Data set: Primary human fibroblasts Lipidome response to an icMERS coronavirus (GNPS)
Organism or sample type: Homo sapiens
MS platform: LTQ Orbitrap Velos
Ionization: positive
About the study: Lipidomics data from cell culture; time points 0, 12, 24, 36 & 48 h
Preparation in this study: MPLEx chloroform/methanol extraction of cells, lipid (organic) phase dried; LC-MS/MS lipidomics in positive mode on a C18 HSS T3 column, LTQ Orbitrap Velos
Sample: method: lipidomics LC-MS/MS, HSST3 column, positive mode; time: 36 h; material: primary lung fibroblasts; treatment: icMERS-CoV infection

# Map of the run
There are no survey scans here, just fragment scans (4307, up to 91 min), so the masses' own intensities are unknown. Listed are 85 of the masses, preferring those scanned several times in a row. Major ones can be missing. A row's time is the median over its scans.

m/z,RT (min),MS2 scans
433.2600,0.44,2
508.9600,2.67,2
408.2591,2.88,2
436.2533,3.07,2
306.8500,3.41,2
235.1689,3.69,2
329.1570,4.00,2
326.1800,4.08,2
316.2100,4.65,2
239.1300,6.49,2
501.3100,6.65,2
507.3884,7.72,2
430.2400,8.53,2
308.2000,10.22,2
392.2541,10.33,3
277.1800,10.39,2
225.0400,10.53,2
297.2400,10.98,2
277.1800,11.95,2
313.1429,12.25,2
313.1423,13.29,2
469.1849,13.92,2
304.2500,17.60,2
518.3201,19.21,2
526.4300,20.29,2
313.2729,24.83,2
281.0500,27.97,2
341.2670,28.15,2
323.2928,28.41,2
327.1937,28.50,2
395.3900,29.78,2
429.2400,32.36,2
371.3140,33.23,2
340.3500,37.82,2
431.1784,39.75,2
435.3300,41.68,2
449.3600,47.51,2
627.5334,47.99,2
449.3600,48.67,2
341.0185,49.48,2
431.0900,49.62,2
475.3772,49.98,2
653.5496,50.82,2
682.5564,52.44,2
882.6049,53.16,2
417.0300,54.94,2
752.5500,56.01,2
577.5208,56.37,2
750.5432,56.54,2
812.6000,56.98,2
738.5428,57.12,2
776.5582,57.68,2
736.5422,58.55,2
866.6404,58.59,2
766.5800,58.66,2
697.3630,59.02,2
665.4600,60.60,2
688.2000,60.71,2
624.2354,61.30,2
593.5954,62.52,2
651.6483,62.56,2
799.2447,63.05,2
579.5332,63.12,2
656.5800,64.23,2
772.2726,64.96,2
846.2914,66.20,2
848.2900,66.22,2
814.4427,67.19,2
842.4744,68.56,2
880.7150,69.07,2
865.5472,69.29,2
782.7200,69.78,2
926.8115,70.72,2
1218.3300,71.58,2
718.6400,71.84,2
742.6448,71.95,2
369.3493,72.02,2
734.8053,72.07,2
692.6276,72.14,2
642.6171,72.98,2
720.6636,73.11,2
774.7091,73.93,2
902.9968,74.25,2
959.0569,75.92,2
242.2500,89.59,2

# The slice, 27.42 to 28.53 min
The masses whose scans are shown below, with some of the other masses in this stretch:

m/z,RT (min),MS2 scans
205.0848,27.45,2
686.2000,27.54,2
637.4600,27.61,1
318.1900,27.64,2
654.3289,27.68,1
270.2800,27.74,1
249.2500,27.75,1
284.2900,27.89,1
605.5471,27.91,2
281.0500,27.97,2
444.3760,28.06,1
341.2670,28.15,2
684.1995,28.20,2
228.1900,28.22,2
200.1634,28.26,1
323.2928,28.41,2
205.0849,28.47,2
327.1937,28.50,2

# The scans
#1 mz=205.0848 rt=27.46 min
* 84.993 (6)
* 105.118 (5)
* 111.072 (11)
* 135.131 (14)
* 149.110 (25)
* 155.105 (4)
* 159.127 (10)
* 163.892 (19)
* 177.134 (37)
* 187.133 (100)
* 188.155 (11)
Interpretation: The ion is C12H13O3+. This scan alone may not settle the call. Much of the strong signal is not assigned to this ion.

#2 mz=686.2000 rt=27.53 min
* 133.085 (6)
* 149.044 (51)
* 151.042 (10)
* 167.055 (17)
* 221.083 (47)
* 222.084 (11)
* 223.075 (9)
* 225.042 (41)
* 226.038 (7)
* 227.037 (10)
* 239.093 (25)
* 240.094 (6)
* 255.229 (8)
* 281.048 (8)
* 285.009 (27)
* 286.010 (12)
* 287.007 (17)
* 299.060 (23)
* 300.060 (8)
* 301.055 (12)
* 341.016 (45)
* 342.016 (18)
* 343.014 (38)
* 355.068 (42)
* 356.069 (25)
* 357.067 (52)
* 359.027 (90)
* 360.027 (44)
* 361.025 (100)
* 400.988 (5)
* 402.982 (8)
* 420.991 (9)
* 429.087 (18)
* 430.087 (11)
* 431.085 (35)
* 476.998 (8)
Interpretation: Reads as siloxane background ion. Estimated probability 0.95.

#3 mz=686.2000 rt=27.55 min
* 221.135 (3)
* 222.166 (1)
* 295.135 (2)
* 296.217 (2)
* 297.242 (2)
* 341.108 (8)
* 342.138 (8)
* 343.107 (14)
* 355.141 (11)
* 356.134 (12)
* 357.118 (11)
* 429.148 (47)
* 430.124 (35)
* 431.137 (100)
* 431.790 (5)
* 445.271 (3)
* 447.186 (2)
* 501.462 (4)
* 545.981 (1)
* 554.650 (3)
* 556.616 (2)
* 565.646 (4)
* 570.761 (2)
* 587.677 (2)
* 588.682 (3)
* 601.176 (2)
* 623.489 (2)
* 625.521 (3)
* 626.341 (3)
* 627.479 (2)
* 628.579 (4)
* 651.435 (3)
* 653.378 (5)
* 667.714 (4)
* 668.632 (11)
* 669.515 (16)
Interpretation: Reads as siloxane background ion. This scan alone may not settle the call. Estimated probability 0.93.

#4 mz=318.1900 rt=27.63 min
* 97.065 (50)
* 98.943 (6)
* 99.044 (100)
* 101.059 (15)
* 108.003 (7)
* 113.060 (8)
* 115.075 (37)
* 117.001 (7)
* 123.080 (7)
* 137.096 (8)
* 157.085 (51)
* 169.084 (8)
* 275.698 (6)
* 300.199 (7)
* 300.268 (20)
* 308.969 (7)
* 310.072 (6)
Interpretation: C15H28NO6+; most likely C15H24O6 as [M+NH4]+. No structure assigned. Estimated probability 0.90.
Peak assignments:
  157.085 C8H13O3+
  137.096 C9H13O+
  123.080 C8H11O+
  115.075 C6H11O2+
  113.060 C6H9O2+
  101.059 C5H9O2+
  99.044 C5H7O2+
  97.065 C6H9O+

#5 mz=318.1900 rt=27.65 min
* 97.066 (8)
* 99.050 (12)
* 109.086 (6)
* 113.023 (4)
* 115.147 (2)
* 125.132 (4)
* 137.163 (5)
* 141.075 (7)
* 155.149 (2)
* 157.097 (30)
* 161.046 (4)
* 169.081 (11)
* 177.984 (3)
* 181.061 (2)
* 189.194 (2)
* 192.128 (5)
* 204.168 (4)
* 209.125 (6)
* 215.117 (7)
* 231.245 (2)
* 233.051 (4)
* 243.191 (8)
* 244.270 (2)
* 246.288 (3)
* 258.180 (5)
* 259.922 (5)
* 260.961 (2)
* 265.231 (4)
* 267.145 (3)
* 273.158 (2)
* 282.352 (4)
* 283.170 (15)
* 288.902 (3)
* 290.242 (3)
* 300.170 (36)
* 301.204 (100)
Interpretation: The ion is C15H28NO6+. This scan alone may not settle the call. Much of the strong signal is not assigned to this ion.

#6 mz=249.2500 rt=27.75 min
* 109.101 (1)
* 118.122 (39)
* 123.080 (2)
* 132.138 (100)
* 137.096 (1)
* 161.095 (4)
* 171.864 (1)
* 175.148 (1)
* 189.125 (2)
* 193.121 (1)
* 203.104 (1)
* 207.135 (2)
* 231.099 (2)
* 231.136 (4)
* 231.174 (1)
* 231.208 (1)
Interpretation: Not annotated.

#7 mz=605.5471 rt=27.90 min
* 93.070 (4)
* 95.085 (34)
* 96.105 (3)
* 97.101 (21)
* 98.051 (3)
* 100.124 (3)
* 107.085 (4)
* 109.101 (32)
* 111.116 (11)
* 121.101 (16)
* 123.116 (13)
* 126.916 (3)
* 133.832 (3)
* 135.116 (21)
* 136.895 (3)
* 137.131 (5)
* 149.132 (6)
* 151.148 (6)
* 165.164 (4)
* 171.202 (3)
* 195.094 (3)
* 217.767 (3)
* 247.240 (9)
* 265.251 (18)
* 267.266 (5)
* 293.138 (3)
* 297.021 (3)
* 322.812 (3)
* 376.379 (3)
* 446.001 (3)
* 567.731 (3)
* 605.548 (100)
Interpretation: C39H73O4+; most likely C39H74O5 as [M+H-H2O]+. No structure assigned. Estimated probability 0.92.
Peak assignments:
  605.548 precursor
  267.266 C18H35O+
  265.251 C18H33O+
  247.240 C18H31+
  165.164 C12H21+
  151.148 C11H19+
  149.132 C11H17+
  137.131 C10H17+
  135.116 C10H15+
  123.116 C9H15+
  121.101 C9H13+
  111.116 C8H15+
  109.101 C8H13+
  107.085 C8H11+
  97.101 C7H13+
  95.085 C7H11+
  93.070 C7H9+

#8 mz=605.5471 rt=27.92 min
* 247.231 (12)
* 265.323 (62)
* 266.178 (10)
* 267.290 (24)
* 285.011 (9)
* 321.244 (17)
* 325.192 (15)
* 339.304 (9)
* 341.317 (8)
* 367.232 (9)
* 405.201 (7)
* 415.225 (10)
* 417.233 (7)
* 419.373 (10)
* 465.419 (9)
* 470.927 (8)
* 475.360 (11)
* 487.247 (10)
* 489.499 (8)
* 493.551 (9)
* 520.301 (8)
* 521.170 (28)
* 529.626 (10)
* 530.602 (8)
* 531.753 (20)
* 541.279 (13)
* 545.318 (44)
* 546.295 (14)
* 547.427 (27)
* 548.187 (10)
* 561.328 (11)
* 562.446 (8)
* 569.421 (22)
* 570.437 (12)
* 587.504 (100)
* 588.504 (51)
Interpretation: The ion is C39H73O4+. This scan alone may not settle the call.

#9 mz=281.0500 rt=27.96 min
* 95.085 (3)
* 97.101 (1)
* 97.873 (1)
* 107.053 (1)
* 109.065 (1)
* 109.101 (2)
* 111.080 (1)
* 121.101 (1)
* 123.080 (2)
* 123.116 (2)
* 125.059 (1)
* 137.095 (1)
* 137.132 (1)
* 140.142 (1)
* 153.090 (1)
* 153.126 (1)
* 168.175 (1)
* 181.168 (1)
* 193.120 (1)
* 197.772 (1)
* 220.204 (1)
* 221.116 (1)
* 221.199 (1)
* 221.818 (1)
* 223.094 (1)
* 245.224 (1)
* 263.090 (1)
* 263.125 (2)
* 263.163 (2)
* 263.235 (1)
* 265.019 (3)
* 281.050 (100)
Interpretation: Fragments with one fitting formula: 95.085 C7H11+.

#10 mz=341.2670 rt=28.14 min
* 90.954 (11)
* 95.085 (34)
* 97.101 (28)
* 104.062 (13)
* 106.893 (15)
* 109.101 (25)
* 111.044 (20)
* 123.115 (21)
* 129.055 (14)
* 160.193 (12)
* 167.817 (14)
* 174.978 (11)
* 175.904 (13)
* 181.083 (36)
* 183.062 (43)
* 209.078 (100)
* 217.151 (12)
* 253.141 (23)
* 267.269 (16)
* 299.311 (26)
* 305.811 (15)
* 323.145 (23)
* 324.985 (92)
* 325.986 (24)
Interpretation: The ion is C20H37O4+. This ion alone may not settle the call.

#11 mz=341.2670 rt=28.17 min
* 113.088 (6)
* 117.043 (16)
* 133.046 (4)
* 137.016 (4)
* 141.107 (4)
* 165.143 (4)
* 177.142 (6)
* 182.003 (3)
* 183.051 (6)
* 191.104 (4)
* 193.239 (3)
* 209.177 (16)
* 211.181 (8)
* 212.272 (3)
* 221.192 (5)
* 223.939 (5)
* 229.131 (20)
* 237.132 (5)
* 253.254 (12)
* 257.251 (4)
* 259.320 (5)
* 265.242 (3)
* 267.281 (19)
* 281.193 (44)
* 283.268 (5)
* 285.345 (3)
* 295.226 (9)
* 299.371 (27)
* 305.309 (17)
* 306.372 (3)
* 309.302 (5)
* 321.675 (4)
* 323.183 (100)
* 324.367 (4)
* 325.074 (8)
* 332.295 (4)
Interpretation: The ion is C20H37O4+. This ion alone may not settle the call. Much of the strong signal is not assigned to this ion.

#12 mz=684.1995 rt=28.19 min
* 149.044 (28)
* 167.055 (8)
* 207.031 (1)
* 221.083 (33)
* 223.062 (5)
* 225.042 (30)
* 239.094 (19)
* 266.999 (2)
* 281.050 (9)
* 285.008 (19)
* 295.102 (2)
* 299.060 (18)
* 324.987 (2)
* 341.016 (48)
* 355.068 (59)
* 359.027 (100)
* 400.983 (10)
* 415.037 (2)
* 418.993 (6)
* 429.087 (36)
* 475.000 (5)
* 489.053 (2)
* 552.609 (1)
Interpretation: Reads as siloxane background ion. Estimated probability 0.95.

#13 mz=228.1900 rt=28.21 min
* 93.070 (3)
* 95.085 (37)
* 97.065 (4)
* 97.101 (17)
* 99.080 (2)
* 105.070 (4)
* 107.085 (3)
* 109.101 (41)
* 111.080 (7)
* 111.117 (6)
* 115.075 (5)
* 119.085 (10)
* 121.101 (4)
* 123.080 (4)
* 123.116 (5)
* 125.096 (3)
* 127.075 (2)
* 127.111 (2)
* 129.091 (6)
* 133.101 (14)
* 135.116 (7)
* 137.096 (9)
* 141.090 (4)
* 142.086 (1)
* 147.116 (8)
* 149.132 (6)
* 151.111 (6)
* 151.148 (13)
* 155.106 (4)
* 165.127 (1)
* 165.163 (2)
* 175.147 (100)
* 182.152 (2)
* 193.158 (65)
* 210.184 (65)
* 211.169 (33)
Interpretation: Unknown.

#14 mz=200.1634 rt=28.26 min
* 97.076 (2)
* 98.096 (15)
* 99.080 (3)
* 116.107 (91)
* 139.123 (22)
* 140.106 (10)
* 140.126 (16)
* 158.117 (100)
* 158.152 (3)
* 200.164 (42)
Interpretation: C11H22NO2+; most likely C11H21NO2 as [M+H]+. No structure assigned. Estimated probability 0.74.
Peak assignments:
  200.164 precursor
  158.117 C8H16NO2+
  140.106 C8H14NO+
  116.107 C6H14NO+
  98.096 C6H12N+

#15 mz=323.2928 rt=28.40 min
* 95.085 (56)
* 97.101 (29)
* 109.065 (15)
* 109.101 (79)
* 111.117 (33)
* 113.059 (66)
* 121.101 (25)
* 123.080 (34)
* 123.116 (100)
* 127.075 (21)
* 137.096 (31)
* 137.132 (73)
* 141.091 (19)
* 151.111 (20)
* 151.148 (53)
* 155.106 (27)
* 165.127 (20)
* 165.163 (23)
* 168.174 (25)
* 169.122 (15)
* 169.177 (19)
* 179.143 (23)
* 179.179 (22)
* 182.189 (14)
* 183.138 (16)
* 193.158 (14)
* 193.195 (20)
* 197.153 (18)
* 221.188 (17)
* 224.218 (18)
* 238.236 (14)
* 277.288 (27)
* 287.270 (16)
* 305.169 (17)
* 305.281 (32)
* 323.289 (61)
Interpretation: Ion formula probably C21H39O2+. Estimated probability 0.78.
Peak assignments:
  305.281 C21H37O+
  287.270 C21H35+
  277.288 C20H37+
  221.188 C15H25O+
  197.153 C12H21O2+
  193.195 C14H25+
  193.158 C13H21O+
  183.138 C11H19O2+
  179.179 C13H23+
  179.143 C12H19O+
  169.122 C10H17O2+
  165.163 C12H21+
  165.127 C11H17O+
  155.106 C9H15O2+
  151.148 C11H19+
  151.111 C10H15O+
  141.091 C8H13O2+
  137.132 C10H17+
  137.096 C9H13O+
  127.075 C7H11O2+
  123.116 C9H15+
  123.080 C8H11O+
  121.101 C9H13+
  113.059 C6H9O2+
  111.117 C8H15+
  109.101 C8H13+
  109.065 C7H9O+
  97.101 C7H13+
  95.085 C7H11+

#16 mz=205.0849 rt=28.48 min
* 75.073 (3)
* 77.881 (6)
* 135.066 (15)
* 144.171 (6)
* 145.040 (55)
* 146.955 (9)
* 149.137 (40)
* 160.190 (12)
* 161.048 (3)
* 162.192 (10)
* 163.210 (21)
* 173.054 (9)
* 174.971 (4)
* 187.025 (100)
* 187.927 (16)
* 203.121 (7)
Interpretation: Ion formula probably C12H13O3+. This scan alone may not settle the call. Much of the strong signal is not assigned to this ion.

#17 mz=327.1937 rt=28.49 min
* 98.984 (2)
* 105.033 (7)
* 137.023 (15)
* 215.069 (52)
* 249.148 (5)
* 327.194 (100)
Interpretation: [M+H]+ of C21H26O3; a weak lead is Octabenzone, CCCCCCCCOc1ccc(C(=O)c2ccccc2)c(O)c1 or something close to it. Estimated probability 0.59.
Peak assignments:
  327.194 precursor
  249.148 C15H21O3+
  215.069 C13H11O3+
  137.023 C7H5O3+
  105.033 C7H5O+

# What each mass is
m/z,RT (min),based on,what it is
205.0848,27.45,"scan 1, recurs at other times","probably C12H13O3+ (the spectrum may be mixed) (perhaps background, or a peak's tail)"
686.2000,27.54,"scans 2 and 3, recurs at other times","probably a siloxane background ion (perhaps background, or a peak's tail)"
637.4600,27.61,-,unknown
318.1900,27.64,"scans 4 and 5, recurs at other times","probably C15H24O6 [M+NH4]+ (perhaps background, or a peak's tail)"
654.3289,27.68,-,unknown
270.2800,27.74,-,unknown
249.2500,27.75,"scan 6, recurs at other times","unknown (perhaps background, or a peak's tail)"
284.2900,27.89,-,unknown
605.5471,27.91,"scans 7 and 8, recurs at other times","probably C39H74O5 [M+H-H2O]+ (perhaps background, or a peak's tail)"
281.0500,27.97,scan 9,unknown
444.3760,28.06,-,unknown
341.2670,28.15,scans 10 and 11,probably C20H37O4+
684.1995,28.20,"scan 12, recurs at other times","probably a siloxane background ion (perhaps background, or a peak's tail)"
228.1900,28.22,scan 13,unknown
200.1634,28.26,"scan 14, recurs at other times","probably C11H21NO2 [M+H]+ (perhaps background, or a peak's tail)"
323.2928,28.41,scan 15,tentatively C21H39O2+
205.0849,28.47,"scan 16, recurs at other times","tentatively C12H13O3+ (the spectrum may be mixed) (perhaps background, or a peak's tail)"
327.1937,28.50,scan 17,"tentatively Octabenzone or an isomer, C21H26O3 [M+H]+, usually a lab contaminant"